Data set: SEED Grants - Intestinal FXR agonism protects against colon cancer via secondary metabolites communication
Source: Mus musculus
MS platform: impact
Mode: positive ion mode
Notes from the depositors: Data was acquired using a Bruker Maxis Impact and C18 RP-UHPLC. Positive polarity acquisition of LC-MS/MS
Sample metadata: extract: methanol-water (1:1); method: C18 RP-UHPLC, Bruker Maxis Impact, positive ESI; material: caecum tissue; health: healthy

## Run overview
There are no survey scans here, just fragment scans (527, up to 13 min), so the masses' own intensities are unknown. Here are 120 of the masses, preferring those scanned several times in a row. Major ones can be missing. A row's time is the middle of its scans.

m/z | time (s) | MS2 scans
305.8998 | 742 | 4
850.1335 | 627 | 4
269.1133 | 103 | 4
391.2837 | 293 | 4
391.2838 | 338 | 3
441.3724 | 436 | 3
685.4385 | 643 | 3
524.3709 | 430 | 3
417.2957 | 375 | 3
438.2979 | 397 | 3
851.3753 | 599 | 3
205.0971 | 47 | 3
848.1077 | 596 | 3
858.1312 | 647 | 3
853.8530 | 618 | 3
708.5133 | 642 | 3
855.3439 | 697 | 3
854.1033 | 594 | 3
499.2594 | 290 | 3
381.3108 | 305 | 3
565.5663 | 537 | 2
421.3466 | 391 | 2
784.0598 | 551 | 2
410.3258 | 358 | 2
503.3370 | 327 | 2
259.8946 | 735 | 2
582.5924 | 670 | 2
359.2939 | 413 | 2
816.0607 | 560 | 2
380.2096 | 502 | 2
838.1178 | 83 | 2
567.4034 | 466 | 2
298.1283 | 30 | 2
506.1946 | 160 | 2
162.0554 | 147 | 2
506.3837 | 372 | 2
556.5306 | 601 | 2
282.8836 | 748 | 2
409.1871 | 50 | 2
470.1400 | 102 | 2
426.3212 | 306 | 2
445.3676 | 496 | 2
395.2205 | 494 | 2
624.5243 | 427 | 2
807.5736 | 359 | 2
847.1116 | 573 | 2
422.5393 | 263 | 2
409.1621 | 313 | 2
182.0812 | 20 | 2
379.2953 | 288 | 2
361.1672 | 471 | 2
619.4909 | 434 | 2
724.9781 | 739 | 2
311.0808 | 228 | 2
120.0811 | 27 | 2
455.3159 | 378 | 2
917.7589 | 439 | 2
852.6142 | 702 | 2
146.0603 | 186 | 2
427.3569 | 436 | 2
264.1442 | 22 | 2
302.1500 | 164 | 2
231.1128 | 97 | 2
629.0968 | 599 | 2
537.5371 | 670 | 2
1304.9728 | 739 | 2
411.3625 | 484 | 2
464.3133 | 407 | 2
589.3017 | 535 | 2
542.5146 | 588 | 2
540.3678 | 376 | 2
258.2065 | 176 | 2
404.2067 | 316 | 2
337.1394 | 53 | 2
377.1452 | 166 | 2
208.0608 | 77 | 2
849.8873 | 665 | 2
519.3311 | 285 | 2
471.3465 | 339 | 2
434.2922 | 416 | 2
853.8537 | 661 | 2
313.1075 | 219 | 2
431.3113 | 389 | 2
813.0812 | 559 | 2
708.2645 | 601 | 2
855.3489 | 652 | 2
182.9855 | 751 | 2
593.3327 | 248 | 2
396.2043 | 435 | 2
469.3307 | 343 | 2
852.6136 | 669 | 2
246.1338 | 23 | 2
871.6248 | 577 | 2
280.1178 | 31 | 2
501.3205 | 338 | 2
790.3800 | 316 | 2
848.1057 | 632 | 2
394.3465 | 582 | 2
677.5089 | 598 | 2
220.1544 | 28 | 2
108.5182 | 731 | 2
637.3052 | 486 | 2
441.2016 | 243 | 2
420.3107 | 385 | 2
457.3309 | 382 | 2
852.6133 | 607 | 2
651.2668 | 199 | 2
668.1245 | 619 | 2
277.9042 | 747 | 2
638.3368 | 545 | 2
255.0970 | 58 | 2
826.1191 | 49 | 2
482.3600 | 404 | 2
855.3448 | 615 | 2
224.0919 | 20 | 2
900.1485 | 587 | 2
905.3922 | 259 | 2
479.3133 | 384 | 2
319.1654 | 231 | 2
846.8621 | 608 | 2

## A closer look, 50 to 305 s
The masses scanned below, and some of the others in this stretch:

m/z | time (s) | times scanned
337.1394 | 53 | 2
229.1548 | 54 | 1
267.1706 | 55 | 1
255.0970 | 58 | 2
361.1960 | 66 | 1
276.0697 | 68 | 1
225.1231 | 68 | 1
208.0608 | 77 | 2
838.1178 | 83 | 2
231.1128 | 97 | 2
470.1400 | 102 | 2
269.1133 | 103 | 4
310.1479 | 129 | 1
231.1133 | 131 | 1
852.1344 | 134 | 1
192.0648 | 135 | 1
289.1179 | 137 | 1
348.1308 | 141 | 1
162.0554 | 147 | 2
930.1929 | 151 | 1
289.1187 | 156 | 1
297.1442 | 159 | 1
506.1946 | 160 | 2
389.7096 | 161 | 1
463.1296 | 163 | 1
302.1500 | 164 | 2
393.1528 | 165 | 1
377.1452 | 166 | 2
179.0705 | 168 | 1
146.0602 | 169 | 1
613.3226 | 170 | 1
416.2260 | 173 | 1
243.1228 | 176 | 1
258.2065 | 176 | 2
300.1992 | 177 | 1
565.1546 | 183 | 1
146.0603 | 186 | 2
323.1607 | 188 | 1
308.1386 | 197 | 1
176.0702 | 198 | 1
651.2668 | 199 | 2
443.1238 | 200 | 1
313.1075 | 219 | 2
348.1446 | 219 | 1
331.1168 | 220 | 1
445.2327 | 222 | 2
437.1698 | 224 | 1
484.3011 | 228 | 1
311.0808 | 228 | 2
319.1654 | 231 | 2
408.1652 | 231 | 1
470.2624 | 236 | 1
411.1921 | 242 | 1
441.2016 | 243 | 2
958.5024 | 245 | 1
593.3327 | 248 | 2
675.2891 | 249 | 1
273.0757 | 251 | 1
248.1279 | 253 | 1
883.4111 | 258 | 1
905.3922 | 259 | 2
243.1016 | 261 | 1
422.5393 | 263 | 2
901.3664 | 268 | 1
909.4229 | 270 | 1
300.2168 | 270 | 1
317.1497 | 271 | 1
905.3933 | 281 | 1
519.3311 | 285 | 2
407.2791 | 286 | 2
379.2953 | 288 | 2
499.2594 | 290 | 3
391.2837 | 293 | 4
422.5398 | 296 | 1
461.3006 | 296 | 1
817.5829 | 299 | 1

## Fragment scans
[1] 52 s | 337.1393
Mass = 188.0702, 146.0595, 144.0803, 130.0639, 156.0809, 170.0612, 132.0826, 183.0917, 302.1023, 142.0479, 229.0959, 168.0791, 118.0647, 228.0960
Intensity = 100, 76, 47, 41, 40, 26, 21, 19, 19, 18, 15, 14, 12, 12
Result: Ion C16H21N2O6+, likely [M+H]+ of C16H20N2O6; structure open.
Peak assignments: m/z 118.0647 C8H8N+ | m/z 144.0803 C10H10N+ (C6H11NO6 lost) | m/z 146.0595 C9H8NO+ (C7H13NO5 lost) | m/z 156.0809 C11H10N+ (C5H11NO6 lost) | m/z 168.0791 C9H12O3+• | m/z 170.0612 C11H8NO+ (C5H13NO5 lost) | m/z 183.0917 C12H11N2+ (C4H10O6 lost) | m/z 188.0702 C11H10NO2+ (C5H11NO4 lost) | m/z 229.0959 C10H15NO5+• | m/z 302.1023 C16H16NO5+ (H2O + NH3 lost)
Structure candidates for C16H20N2O6 [M+H]+, most likely first: NC(Cc1cn(C2OCC(O)C(O)C2O)c2ccccc12)C(=O)O (11%) | NC(Cc1cn(C2OC(CO)C(O)C2O)c2ccccc12)C(=O)O (in silico) (9%) | O=C(O)C1Cc2c([nH]c3ccccc23)C(C(O)C(O)C(O)CO)N1 (8%) | NC(Cc1c(C2OCC(O)C(O)C2O)[nH]c2ccccc12)C(=O)O (7%) | not listed (65%)

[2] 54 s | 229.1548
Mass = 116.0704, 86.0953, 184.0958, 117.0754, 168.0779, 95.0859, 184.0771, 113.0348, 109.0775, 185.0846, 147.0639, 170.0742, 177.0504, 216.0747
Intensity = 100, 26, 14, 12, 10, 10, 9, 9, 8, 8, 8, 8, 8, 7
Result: Ion C11H21N2O3+, likely [M+H]+ of C11H20N2O3; structure open.
Peak assignments: m/z 95.0859 C7H11+ (C4H10N2O3 lost) | m/z 113.0348 C4H5N2O2+ (C7H16O lost) | m/z 116.0704 C5H10NO2+ (C6H11NO lost)
Structure candidates for C11H20N2O3 [M+H]+, most likely first: H-Ile-Pro-OH, CCC(C)C(N)C(=O)N1CCCC1C(=O)O (10%) | not listed (90%)

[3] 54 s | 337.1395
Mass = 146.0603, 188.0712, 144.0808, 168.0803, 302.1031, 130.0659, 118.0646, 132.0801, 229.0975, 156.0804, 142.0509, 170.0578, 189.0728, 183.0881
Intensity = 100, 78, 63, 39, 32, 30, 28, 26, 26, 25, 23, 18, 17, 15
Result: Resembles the [M+H]+ spectrum of 1-beta-D-Glucopyranosyl-L-tryptophan (NC(Cc1cn(C2OC(CO)C(O)C(O)C2O)c2ccccc12)C(=O)O, m/z 367.1500); the precursor differs by -CH2O. (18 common, 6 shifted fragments) Formula C16H20N2O6, [M+H]+. Treat the relationship as a lead only.
Peak assignments: m/z 118.0646 C8H8N+ | m/z 130.0659 C9H8N+ | m/z 132.0801 C9H10N+ | m/z 142.0509 C6H8NO3+ (C10H13NO3 lost) | m/z 144.0808 C10H10N+ (C6H11NO6 lost) | m/z 146.0603 C9H8NO+ (C7H13NO5 lost) | m/z 156.0804 C11H10N+ (C5H11NO6 lost) | m/z 168.0803 C12H10N+ (C4H11NO6 lost) | m/z 170.0578 C8H10O4+• | m/z 188.0712 C11H10NO2+ (C5H11NO4 lost) | m/z 229.0975 C13H13N2O2+ (C3H8O4 lost) | m/z 302.1031 C16H16NO5+ (H2O + NH3 lost)

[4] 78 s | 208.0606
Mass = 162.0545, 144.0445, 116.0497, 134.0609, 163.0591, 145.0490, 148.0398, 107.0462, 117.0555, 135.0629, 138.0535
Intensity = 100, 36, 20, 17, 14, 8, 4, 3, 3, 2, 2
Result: Ion C10H10NO4+, likely [M+H]+ of C10H9NO4; structure open.
Peak assignments: m/z 116.0497 C8H6N+ (C2H4O4 lost) | m/z 134.0609 C8H8NO+ (C2H2O3 lost) | m/z 144.0445 C9H6NO+ (CH2O2 + H2O lost) | m/z 162.0545 C9H8NO2+ (CH2O2 lost)
Structure candidates for C10H9NO4 [M+H]+, most likely first: 2-(7-hydroxy-2-oxo-1,3-dihydroindol-3-yl)acetic acid, O=C(O)CC1C(=O)Nc2c(O)cccc21 (14%) | 2-(6-hydroxy-2-oxo-1,3-dihydroindol-3-yl)acetic acid, O=C(O)CC1C(=O)Nc2cc(O)ccc21 (5%) | 2-(5-hydroxy-2-oxo-1,3-dihydroindol-3-yl)acetic acid, O=C(O)CC1C(=O)Nc2ccc(O)cc21 (in silico) (3%) | not listed (78%)

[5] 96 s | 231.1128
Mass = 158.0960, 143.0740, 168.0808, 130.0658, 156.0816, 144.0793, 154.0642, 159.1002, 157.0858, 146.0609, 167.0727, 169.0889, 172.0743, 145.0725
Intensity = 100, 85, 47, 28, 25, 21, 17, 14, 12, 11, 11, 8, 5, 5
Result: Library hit: Tetrahydroharman-3-carboxylic acid; C13H14N2O2; [M+H]+; CC1NC(C(=O)O)Cc2c1[nH]c1ccccc21.
Peak assignments: m/z 130.0658 C9H8N+ indolylmethyl (quinolinium) | m/z 143.0740 C10H9N+• | m/z 146.0609 C9H8NO+ (C4H7NO lost) | m/z 156.0816 C11H10N+ (C2H5NO2 lost) | m/z 158.0960 C11H12N+ (C2H3NO2 lost) | m/z 167.0727 C12H9N+• | m/z 168.0808 C12H10N+ (CH5NO2 lost)

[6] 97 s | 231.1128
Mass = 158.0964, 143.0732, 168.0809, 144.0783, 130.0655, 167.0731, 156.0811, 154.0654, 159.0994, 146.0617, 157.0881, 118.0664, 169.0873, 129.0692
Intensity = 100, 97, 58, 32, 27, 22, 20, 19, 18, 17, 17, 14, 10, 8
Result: Tetrahydroharman-3-carboxylic acid, C13H14N2O2, [M+H]+, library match (level 2). SMILES CC1NC(C(=O)O)Cc2c1[nH]c1ccccc21 A positional isomer or stereoisomer could give the same spectrum.
Peak assignments: m/z 129.0692 C10H9+ (C3H6N2O2 lost) | m/z 130.0655 C9H8N+ indolylmethyl (quinolinium) | m/z 143.0732 C10H9N+• | m/z 154.0654 C11H8N+ (C2H7NO2 lost) | m/z 156.0811 C11H10N+ (C2H5NO2 lost) | m/z 157.0881 C11H11N+• | m/z 158.0964 C11H12N+ (C2H3NO2 lost) | m/z 167.0731 C12H9N+• | m/z 168.0809 C12H10N+ (CH5NO2 lost)

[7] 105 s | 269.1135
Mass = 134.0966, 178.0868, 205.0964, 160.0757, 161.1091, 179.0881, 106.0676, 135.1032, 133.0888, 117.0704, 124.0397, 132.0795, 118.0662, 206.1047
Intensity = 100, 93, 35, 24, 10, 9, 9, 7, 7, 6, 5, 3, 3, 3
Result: Ion C12H17N2O5+, likely [M+H]+ of C12H16N2O5; structure open.
Peak assignments: m/z 117.0704 C9H9+ (C3H8N2O5 lost) | m/z 124.0397 C6H6NO2+ (C6H11NO3 lost) | m/z 134.0966 C9H12N+ (C3H5NO5 lost) | m/z 160.0757 C10H10NO+ (C2H7NO4 lost) | m/z 178.0868 C10H12NO2+ (C2H5NO3 lost)
Structure candidates for C12H16N2O5 [M+H]+, most likely first: NC(CCCCn1c(C=O)ccc1C(=O)O)C(=O)O (in silico) (19%) | not listed (81%)

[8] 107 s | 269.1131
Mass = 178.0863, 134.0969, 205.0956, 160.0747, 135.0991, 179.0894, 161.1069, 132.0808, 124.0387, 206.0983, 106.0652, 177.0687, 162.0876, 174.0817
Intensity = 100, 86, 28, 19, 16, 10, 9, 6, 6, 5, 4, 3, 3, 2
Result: Ion C12H17N2O5+, likely [M+H]+ of C12H16N2O5; structure open.
Peak assignments: m/z 106.0652 C7H8N+ (C5H9NO5 lost) | m/z 124.0387 C6H6NO2+ (C6H11NO3 lost) | m/z 132.0808 C9H10N+ (C3H7NO5 lost) | m/z 134.0969 C9H12N+ (C3H5NO5 lost) | m/z 161.1069 C10H13N2+ (C2H4O5 lost) | m/z 178.0863 C10H12NO2+ (C2H5NO3 lost)
Structure candidates for C12H16N2O5 [M+H]+, most likely first: NC(CCCCn1c(C=O)ccc1C(=O)O)C(=O)O (in silico) (19%) | not listed (81%)

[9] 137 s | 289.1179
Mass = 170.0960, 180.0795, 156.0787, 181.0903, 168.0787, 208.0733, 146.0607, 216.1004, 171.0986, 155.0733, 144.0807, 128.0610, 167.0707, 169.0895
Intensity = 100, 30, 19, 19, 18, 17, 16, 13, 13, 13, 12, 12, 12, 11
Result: Ion C15H17N2O4+, likely [M+H]+ of C15H16N2O4; structure open.
Peak assignments: m/z 144.0807 C10H10N+ (C5H7NO4 lost) | m/z 146.0607 C9H8NO+ (C6H9NO3 lost) | m/z 155.0733 C11H9N+• | m/z 167.0707 C9H11O3+ (C6H6N2O lost) | m/z 168.0787 C9H12O3+• | m/z 169.0895 C12H11N+• | m/z 170.0960 C12H12N+ (C3H5NO4 lost) | m/z 208.0733 C11H12O4+•
Structure candidates for C15H16N2O4 [M+H]+, most likely first: O=C(O)CCC1NC(C(=O)O)Cc2c1[nH]c1ccccc21 (49%) | O=C(O)CCC1(C(=O)O)NCCc2c1[nH]c1ccccc21 (9%) | not listed (42%)

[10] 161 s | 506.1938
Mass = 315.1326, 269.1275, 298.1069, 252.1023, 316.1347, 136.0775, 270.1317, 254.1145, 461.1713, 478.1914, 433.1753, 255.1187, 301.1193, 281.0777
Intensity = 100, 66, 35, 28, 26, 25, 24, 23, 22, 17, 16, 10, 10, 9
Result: Ion C27H28N3O7+, likely [M+H]+ of C27H27N3O7; structure open.
Peak assignments: m/z 252.1023 C16H14NO2+ | m/z 254.1145 C11H16N3O4+ | m/z 281.0777 C12H13N2O6+ | m/z 298.1069 C17H16NO4+ | m/z 301.1193 C16H17N2O4+ | m/z 315.1326 C14H21NO7+• | m/z 433.1753 C25H25N2O5+ (C2H3NO2 lost) | m/z 461.1713 C26H25N2O6+ (CH3NO lost)
Structure candidates for C27H27N3O7 [M+H]+, most likely first: NC1Cc2ccc(O)c(c2)Oc2ccc(cc2)CC(C(=O)O)NC(=O)C(Cc2ccc(O)cc2)NC1=O (in silico) (14%) | NC1Cc2ccc(cc2)Oc2cc(ccc2O)CC(C(=O)O)N=C(O)C(Cc2ccc(O)cc2)N=C1O (in silico) (3%) | not listed (83%)

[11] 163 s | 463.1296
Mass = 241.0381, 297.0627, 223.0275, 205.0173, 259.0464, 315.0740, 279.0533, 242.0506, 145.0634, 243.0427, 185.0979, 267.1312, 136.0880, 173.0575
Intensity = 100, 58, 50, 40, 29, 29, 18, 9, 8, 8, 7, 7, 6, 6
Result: Unknown.

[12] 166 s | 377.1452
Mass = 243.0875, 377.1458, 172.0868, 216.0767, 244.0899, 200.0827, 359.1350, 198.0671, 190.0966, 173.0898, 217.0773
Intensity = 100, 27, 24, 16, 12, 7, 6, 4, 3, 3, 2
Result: C17H20N4O6, seen as [M+H]+. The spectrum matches Riboflavin, Cc1cc2nc3c(=O)[nH]c(=O)nc-3n(CC(O)C(O)C(O)CO)c2cc1C (MSI level 2).
Peak assignments: m/z 172.0868 C10H10N3+ | m/z 198.0671 C11H8N3O+ (C6H13NO5 lost) | m/z 200.0827 C11H10N3O+ (C6H11NO5 lost) | m/z 216.0767 C11H10N3O2+ (C6H11NO4 lost) | m/z 377.1458 C17H21N4O6+ (precursor)

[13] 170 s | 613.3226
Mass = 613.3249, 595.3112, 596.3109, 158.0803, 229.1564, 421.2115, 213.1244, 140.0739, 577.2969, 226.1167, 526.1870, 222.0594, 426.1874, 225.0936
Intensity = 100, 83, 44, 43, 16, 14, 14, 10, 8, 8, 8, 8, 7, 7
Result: Losses from the precursor: H2O to 595.3112.

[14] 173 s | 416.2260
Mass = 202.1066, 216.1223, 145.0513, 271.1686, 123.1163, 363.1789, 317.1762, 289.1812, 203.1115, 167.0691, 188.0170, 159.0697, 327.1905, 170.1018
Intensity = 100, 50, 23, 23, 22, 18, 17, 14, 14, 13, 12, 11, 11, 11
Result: Ion C20H34NO8+, likely [M+H]+ of C20H33NO8; structure open. A better scan would help confirm this.
Peak assignments: m/z 123.1163 C9H15+ | m/z 202.1066 C9H16NO4+ | m/z 216.1223 C10H18NO4+ | m/z 271.1686 C18H23O2+ | m/z 289.1812 C18H25O3+ | m/z 317.1762 C19H25O4+
Structure candidates for C20H33NO8 [M+H]+, most likely first: COC(=O)CCC(=O)OCCN1C(C)(C)CC(OC(=O)CCC(=O)O)CC1(C)C (in silico) (14%) | not listed (86%)

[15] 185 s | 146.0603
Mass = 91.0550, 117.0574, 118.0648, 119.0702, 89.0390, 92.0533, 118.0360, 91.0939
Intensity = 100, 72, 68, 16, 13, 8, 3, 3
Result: The ion is C9H8NO+.
Peak assignments: m/z 89.0390 C7H5+ (C2H3NO lost) | m/z 91.0550 C7H7+ (C2HNO lost) | m/z 117.0574 C8H7N+• | m/z 118.0648 C8H8N+ (CO lost)

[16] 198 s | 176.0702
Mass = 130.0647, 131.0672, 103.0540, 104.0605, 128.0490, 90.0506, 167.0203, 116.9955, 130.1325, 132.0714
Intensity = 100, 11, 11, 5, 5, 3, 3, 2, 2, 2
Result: Ion C10H10NO2+, likely [M+H]+ of C10H9NO2; structure open. Class: Indoles and derivatives.
Peak assignments: m/z 103.0540 C8H7+ (C2H3NO2 lost) | m/z 128.0490 C9H6N+ (CH4O2 lost) | m/z 130.0647 C9H8N+ (CH2O2 lost)
Structure candidates for C10H9NO2 [M+H]+, most likely first: Indole-3-acetic acid, O=C(O)Cc1c[nH]c2ccccc12 (35%) | not listed (65%)

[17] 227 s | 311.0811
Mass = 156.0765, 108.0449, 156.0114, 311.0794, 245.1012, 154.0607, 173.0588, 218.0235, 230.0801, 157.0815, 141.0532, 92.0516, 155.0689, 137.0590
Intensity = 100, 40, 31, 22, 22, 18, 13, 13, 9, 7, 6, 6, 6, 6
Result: The ion is C12H15N4O4S+.
Peak assignments: m/z 108.0449 C6H6NO+ | m/z 137.0590 C8H9O2+ (C4H6N4O2S lost) | m/z 154.0607 C6H8N3O2+ (C6H7NO2S lost) | m/z 156.0114 C6H6NO2S+ (C6H9N3O2 lost) | m/z 156.0765 C6H10N3O2+ (C6H5NO2S lost) | m/z 173.0588 C9H7N3O+• | m/z 218.0235 C6H8N3O4S+ (C6H7N lost) | m/z 311.0794 C12H15N4O4S+ (precursor)

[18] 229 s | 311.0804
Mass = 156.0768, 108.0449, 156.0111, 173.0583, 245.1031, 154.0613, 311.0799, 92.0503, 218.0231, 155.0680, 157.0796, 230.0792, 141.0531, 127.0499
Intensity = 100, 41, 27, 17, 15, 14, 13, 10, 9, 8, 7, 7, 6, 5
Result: The ion is C12H15N4O4S+.
Peak assignments: m/z 92.0503 C6H6N+ | m/z 108.0449 C6H6NO+ | m/z 127.0499 C5H7N2O2+ (C7H8N2O2S lost) | m/z 154.0613 C6H8N3O2+ (C6H7NO2S lost) | m/z 156.0111 C6H6NO2S+ (C6H9N3O2 lost) | m/z 156.0768 C6H10N3O2+ (C6H5NO2S lost) | m/z 173.0583 C9H7N3O+• | m/z 218.0231 C6H8N3O4S+ (C6H7N lost) | m/z 245.1031 C12H13N4O2+ (H2O2S lost) | m/z 311.0799 C12H15N4O4S+ (precursor)

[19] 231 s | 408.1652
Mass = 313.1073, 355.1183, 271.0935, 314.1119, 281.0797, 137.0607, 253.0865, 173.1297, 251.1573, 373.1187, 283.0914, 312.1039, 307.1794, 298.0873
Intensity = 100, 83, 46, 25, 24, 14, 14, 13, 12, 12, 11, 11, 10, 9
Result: The ion is C20H26NO8+.
Peak assignments: m/z 137.0607 C8H9O2+ | m/z 313.1073 C18H17O5+ | m/z 355.1183 C20H19O6+ (2 H2O + NH3 lost)

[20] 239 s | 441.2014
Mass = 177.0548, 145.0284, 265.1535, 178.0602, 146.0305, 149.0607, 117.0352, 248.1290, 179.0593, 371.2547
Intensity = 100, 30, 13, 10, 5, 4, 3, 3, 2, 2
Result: C24H28N2O6, seen as [M+H]+; assigned to Diferuloyl putrescine, COc1cc(C=CC(=O)NCCCCNC(=O)C=Cc2ccc(O)c(OC)c2)ccc1O.
Peak assignments: m/z 145.0284 C9H5O2+ | m/z 177.0548 C10H9O3+ feruloyl acylium
Structure candidates for C24H28N2O6 [M+H]+, most likely first: Diferuloyl putrescine, COc1cc(C=CC(=O)NCCCCNC(=O)C=Cc2ccc(O)c(OC)c2)ccc1O (91%) | not listed (9%)

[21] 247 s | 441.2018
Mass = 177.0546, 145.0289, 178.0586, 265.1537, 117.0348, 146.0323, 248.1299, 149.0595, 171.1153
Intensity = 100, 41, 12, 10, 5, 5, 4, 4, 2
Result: [M+H]+ of C24H28N2O6. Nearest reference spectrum Diferuloyl putrescine, COc1cc(C=CC(=O)NCCCCNC(=O)C=Cc2ccc(O)c(OC)c2)ccc1O; the fit is partial, so an isomer is as likely.
Peak assignments: m/z 145.0289 C9H5O2+ | m/z 149.0595 C9H9O2+ | m/z 177.0546 C10H9O3+ | m/z 265.1537 C14H21N2O3+ (C10H8O3 lost)

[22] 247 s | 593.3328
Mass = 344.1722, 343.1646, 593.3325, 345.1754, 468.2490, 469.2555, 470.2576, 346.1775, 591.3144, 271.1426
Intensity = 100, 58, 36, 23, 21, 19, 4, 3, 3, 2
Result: Ion C33H45N4O6+, likely [M+H]+ of C33H44N4O6; structure open.
Peak assignments: m/z 343.1646 C19H23N2O4+ | m/z 344.1722 C19H24N2O4+• | m/z 468.2490 C26H34N3O5+ (C7H11NO lost) | m/z 469.2555 C26H35N3O5+• | m/z 593.3325 C33H45N4O6+ (precursor)
Structure candidates for C33H44N4O6 [M+H]+, most likely first: CCC1=C(C)C(Cc2[nH]c(C=C3N=C(CC4NC(=O)C(C)C4CC)C(C)=C3CCC(=O)O)c(CCC(=O)O)c2C)NC1=O (in silico) (16%) | not listed (84%)

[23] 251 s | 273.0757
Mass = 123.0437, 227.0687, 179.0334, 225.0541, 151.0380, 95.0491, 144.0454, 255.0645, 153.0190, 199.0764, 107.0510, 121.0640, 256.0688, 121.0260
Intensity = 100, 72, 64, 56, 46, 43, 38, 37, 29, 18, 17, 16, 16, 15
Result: The ion is C15H13O5+.
Peak assignments: m/z 95.0491 C6H7O+ (C9H6O4 lost) | m/z 121.0640 C8H9O+ (C7H4O4 lost) | m/z 123.0437 C7H7O2+ (C8H6O3 lost) | m/z 153.0190 C7H5O4+ (C8H8O lost) | m/z 179.0334 C9H7O4+ (C6H6O lost) | m/z 199.0764 C13H11O2+ (C2H2O3 lost) | m/z 225.0541 C14H9O3+ (CH4O2 lost) | m/z 255.0645 C15H11O4+ (H2O lost)
Structure candidates for C15H12O5 [M+H]+, most likely first: BIDD:ER0071, O=C1c2c(O)cc(O)cc2OCC1c1ccc(O)cc1 (35%) | 6,7-dihydroxy-3-(3-hydroxyphenyl)-2,3-dihydrochromen-4-one, O=C1c2cc(O)c(O)cc2OCC1c1cccc(O)c1 (8%) | not listed (57%)

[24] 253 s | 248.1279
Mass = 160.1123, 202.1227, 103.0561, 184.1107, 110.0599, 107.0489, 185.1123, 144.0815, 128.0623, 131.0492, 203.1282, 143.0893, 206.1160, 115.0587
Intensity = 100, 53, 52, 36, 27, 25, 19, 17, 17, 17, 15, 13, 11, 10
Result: Ion C14H18NO3+, likely [M+H]+ of C14H17NO3; structure open.
Peak assignments: m/z 107.0489 C7H7O+ (C7H11NO2 lost) | m/z 110.0599 C6H8NO+ (C8H10O2 lost) | m/z 128.0623 C10H8+• | m/z 131.0492 C9H7O+ (C5H11NO2 lost) | m/z 144.0815 C10H10N+ (C4H8O3 lost) | m/z 160.1123 C11H14N+ (C3H4O3 lost) | m/z 202.1227 C13H16NO+ (CH2O2 lost)
Structure candidates for C14H17NO3 [M+H]+, most likely first: 2-(4-oxopent-2-en-2-ylamino)-3-phenylpropanoic acid, CC(=O)C=C(C)NC(Cc1ccccc1)C(=O)O (45%) | not listed (55%)

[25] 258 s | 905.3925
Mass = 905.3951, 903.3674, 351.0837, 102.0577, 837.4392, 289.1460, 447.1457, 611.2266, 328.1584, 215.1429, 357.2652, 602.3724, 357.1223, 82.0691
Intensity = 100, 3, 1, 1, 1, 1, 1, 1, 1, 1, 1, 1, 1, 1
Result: No annotation.

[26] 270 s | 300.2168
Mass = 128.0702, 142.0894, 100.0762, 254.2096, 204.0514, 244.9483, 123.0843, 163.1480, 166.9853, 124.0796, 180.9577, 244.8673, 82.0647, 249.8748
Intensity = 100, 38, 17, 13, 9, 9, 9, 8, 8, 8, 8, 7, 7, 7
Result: The ion is C16H30NO4+.
Peak assignments: m/z 82.0647 C5H8N+ | m/z 100.0762 C5H10NO+ | m/z 128.0702 C6H10NO2+ (C10H20O2 lost) | m/z 163.1480 C12H19+ (C4H11NO4 lost)

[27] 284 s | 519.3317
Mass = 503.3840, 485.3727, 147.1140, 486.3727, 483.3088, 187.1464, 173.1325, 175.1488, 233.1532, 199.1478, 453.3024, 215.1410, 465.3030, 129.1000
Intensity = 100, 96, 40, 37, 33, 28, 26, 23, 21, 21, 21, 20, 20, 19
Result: Ion formula probably C30H47O7+. Some main peaks are unassigned, so the spectrum may be mixed.

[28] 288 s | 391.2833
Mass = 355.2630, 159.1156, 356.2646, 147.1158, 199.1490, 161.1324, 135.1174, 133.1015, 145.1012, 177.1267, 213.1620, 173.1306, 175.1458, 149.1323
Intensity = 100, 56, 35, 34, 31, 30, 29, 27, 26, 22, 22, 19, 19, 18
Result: Ion C24H39O4+, likely [M+H]+ of C24H38O4; structure open.
Peak assignments: m/z 133.1015 C10H13+ | m/z 135.1174 C10H15+ | m/z 145.1012 C11H13+ | m/z 149.1323 C11H17+ | m/z 161.1324 C12H17+ | m/z 177.1267 C12H17O+ | m/z 199.1490 C15H19+ (C9H20O4 lost) | m/z 355.2630 C24H35O2+ (2 H2O lost)
Structure candidates, most likely first: CC(CCC(=O)O)C1CCC2C3CC(=O)C4CC(O)CCC4(C)C3CCC12C as [M+H]+ (16%) | 3beta,7beta-Dihydroxychol-5-en-24-oic Acid, CC(CCC(=O)O)C1CCC2C3C(O)C=C4CC(O)CCC4(C)C3CCC12C as [M+H]+ (6%) | Muricholic acid, CC(CCC(=O)O)C1CCC2C3C(O)C(O)C4CC(O)CCC4(C)C3CCC12C as [M+H-H2O]+ (4%) | 12alpha-hydroxy-3-oxo-5beta-cholan-24-oate, CC(CCC(=O)O)C1CCC2C3CCC4CC(=O)CCC4(C)C3CC(O)C12C as [M+H]+ (4%) | not listed (70%)

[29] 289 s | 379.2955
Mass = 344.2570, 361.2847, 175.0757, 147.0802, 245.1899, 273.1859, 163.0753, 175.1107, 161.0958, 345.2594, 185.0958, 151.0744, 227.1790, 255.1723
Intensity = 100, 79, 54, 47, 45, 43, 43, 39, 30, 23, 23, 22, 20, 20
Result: Ion formula probably C22H39N2O3+.
Peak assignments: m/z 147.0802 C10H11O+ | m/z 161.0958 C11H13O+ | m/z 163.0753 C10H11O2+ | m/z 175.0757 C11H11O2+ | m/z 185.0958 C13H13O+ | m/z 245.1899 C17H25O+ (C5H14N2O2 lost) | m/z 361.2847 C22H37N2O2+ (H2O lost)

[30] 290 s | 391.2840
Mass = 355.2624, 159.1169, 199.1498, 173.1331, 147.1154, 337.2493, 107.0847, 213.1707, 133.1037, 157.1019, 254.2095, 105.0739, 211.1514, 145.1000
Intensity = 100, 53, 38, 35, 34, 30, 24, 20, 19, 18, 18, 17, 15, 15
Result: The ion is C24H39O4+. A better scan would help confirm this.

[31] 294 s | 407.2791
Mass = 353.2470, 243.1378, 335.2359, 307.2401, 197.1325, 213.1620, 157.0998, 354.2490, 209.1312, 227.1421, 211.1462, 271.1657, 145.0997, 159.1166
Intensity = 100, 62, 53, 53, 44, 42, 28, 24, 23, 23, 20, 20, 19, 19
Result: The ion is C24H39O5+. A better scan would help confirm this.

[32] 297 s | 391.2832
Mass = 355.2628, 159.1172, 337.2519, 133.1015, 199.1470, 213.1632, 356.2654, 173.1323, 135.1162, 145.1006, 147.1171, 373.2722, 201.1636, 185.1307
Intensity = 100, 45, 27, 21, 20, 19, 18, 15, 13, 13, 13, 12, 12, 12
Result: Ion C24H39O4+, likely [M+H]+ of C24H38O4; structure open.
Peak assignments: m/z 133.1015 C10H13+ | m/z 135.1162 C10H15+ | m/z 145.1006 C11H13+ | m/z 147.1171 C11H15+ | m/z 159.1172 C12H15+ | m/z 173.1323 C13H17+ | m/z 201.1636 C15H21+ (C9H18O4 lost) | m/z 213.1632 C16H21+ (C8H18O4 lost) | m/z 337.2519 C24H33O+ (3 H2O lost) | m/z 355.2628 C24H35O2+ (2 H2O lost)
Structure candidates, most likely first: CC(CCC(=O)O)C1CCC2C3CC(=O)C4CC(O)CCC4(C)C3CCC12C as [M+H]+ (16%) | 3beta,7beta-Dihydroxychol-5-en-24-oic Acid, CC(CCC(=O)O)C1CCC2C3C(O)C=C4CC(O)CCC4(C)C3CCC12C as [M+H]+ (6%) | Muricholic acid, CC(CCC(=O)O)C1CCC2C3C(O)C(O)C4CC(O)CCC4(C)C3CCC12C as [M+H-H2O]+ (4%) | 12alpha-hydroxy-3-oxo-5beta-cholan-24-oate, CC(CCC(=O)O)C1CCC2C3CCC4CC(=O)CCC4(C)C3CC(O)C12C as [M+H]+ (4%) | not listed (70%)

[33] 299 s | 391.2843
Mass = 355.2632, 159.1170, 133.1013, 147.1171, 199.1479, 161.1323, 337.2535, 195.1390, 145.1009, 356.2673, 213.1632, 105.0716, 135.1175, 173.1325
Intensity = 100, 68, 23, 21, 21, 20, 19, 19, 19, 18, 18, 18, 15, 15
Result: Ion C24H39O4+, likely [M+H]+ of C24H38O4; structure open. Class: Steroids and steroid derivatives.
Peak assignments: m/z 133.1013 C10H13+ | m/z 135.1175 C10H15+ | m/z 145.1009 C11H13+ | m/z 147.1171 C11H15+ | m/z 159.1170 C12H15+ | m/z 161.1323 C12H17+ | m/z 173.1325 C13H17+ | m/z 195.1390 C12H19O2+ (C12H20O2 lost) | m/z 199.1479 C15H19+ (C9H20O4 lost) | m/z 213.1632 C16H21+ (C8H18O4 lost) | m/z 337.2535 C24H33O+ (3 H2O lost) | m/z 355.2632 C24H35O2+ (2 H2O lost)
Structure candidates, most likely first: CC(CCC(=O)O)C1CCC2C3CC(=O)C4CC(O)CCC4(C)C3CCC12C as [M+H]+ (16%) | 3beta,7beta-Dihydroxychol-5-en-24-oic Acid, CC(CCC(=O)O)C1CCC2C3C(O)C=C4CC(O)CCC4(C)C3CCC12C as [M+H]+ (6%) | Muricholic acid, CC(CCC(=O)O)C1CCC2C3C(O)C(O)C4CC(O)CCC4(C)C3CCC12C as [M+H-H2O]+ (4%) | 12alpha-hydroxy-3-oxo-5beta-cholan-24-oate, CC(CCC(=O)O)C1CCC2C3CCC4CC(=O)CCC4(C)C3CC(O)C12C as [M+H]+ (4%) | not listed (70%)

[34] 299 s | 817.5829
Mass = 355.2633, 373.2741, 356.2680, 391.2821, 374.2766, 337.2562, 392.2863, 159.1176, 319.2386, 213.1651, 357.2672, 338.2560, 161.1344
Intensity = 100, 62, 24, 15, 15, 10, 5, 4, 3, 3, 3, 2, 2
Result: The ion is C48H81O10+.
Peak assignments: m/z 159.1176 C12H15+ | m/z 355.2633 C24H35O2+ | m/z 373.2741 C24H37O3+

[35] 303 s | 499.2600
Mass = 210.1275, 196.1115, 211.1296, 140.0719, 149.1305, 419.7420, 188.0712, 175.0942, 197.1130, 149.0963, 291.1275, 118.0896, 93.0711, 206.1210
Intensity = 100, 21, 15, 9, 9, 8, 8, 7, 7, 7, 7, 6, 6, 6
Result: Ion formula probably C31H35N2O4+. A better scan would help confirm this.
Peak assignments: m/z 149.0963 C10H13O+ | m/z 188.0712 C11H10NO2+ | m/z 196.1115 C14H14N+ | m/z 210.1275 C15H16N+
Structure candidates for C31H34N2O4 [M+H]+, most likely first: CN(C)c1ccc(-c2ccc(CN(C(=O)C3CCCCC3)c3cccc(C=CC(=O)OO)c3)cc2)cc1 (in silico) (7%) | COC(=O)C=Cc1cccc(N(Cc2ccc(-c3ccc(N(C)C)cc3)cc2)C(=O)C2CCOCC2)c1 (5%) | not listed (88%)

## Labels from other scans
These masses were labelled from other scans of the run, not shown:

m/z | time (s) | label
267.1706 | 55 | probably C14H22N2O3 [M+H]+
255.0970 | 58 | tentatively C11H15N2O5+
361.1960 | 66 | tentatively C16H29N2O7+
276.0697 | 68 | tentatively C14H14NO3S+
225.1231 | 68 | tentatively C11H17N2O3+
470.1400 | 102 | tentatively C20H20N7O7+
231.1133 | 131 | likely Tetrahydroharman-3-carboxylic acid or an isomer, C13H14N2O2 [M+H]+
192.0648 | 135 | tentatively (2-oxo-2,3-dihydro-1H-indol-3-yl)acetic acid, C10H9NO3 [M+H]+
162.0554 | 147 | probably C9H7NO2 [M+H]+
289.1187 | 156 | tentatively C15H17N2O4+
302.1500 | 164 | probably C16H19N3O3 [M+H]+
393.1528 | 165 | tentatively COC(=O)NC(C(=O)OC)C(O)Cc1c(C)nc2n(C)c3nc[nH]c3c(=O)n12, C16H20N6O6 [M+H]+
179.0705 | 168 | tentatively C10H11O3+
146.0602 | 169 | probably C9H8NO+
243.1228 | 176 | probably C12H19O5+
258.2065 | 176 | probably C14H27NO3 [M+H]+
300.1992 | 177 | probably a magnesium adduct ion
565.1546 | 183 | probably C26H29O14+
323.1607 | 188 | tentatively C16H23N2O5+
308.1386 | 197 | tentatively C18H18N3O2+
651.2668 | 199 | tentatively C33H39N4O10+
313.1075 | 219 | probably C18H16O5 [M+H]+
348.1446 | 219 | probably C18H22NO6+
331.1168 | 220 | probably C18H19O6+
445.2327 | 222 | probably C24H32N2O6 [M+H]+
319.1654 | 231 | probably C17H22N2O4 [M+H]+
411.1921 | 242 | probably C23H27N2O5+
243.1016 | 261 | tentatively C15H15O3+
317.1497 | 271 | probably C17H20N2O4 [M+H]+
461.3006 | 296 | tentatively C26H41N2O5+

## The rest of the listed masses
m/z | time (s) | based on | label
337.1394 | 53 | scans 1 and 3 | probably C16H20N2O6 [M+H]+
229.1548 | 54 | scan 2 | probably C11H20N2O3 [M+H]+
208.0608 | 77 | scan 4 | probably C10H9NO4 [M+H]+
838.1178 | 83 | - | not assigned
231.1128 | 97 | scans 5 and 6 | putatively Tetrahydroharman-3-carboxylic acid, C13H14N2O2 [M+H]+
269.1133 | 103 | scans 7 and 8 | probably C12H16N2O5 [M+H]+
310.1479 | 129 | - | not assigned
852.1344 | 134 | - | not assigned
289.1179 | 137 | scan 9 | probably C15H16N2O4 [M+H]+
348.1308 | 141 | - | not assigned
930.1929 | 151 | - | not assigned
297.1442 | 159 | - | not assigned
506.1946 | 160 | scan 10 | probably C27H27N3O7 [M+H]+
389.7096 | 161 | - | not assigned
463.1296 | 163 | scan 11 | not assigned
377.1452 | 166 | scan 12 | putatively Riboflavin, C17H20N4O6 [M+H]+
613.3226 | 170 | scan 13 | not assigned
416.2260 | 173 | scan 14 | probably C20H33NO8 [M+H]+
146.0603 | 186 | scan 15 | C9H8NO+
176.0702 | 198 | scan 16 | probably C10H9NO2 [M+H]+
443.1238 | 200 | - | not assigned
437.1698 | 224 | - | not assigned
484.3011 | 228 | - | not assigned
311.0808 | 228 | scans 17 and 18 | C12H15N4O4S+
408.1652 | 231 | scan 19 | C20H26NO8+
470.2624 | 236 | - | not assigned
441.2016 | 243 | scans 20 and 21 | Diferuloyl putrescine, C24H28N2O6 [M+H]+
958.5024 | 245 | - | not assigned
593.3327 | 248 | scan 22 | probably C33H44N4O6 [M+H]+
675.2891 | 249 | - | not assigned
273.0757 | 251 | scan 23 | C15H13O5+
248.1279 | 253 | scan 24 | probably C14H17NO3 [M+H]+
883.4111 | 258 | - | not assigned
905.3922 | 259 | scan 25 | not assigned
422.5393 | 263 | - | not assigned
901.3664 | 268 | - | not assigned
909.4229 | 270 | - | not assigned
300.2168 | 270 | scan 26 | C16H30NO4+
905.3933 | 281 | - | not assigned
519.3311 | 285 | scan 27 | tentatively C30H47O7+ (the spectrum may be mixed)
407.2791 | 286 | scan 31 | probably C24H39O5+
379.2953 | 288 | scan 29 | tentatively C22H39N2O3+
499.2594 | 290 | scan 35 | tentatively C31H35N2O4+
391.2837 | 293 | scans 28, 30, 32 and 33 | probably C24H38O4 [M+H]+
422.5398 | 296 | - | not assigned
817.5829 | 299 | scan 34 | C48H81O10+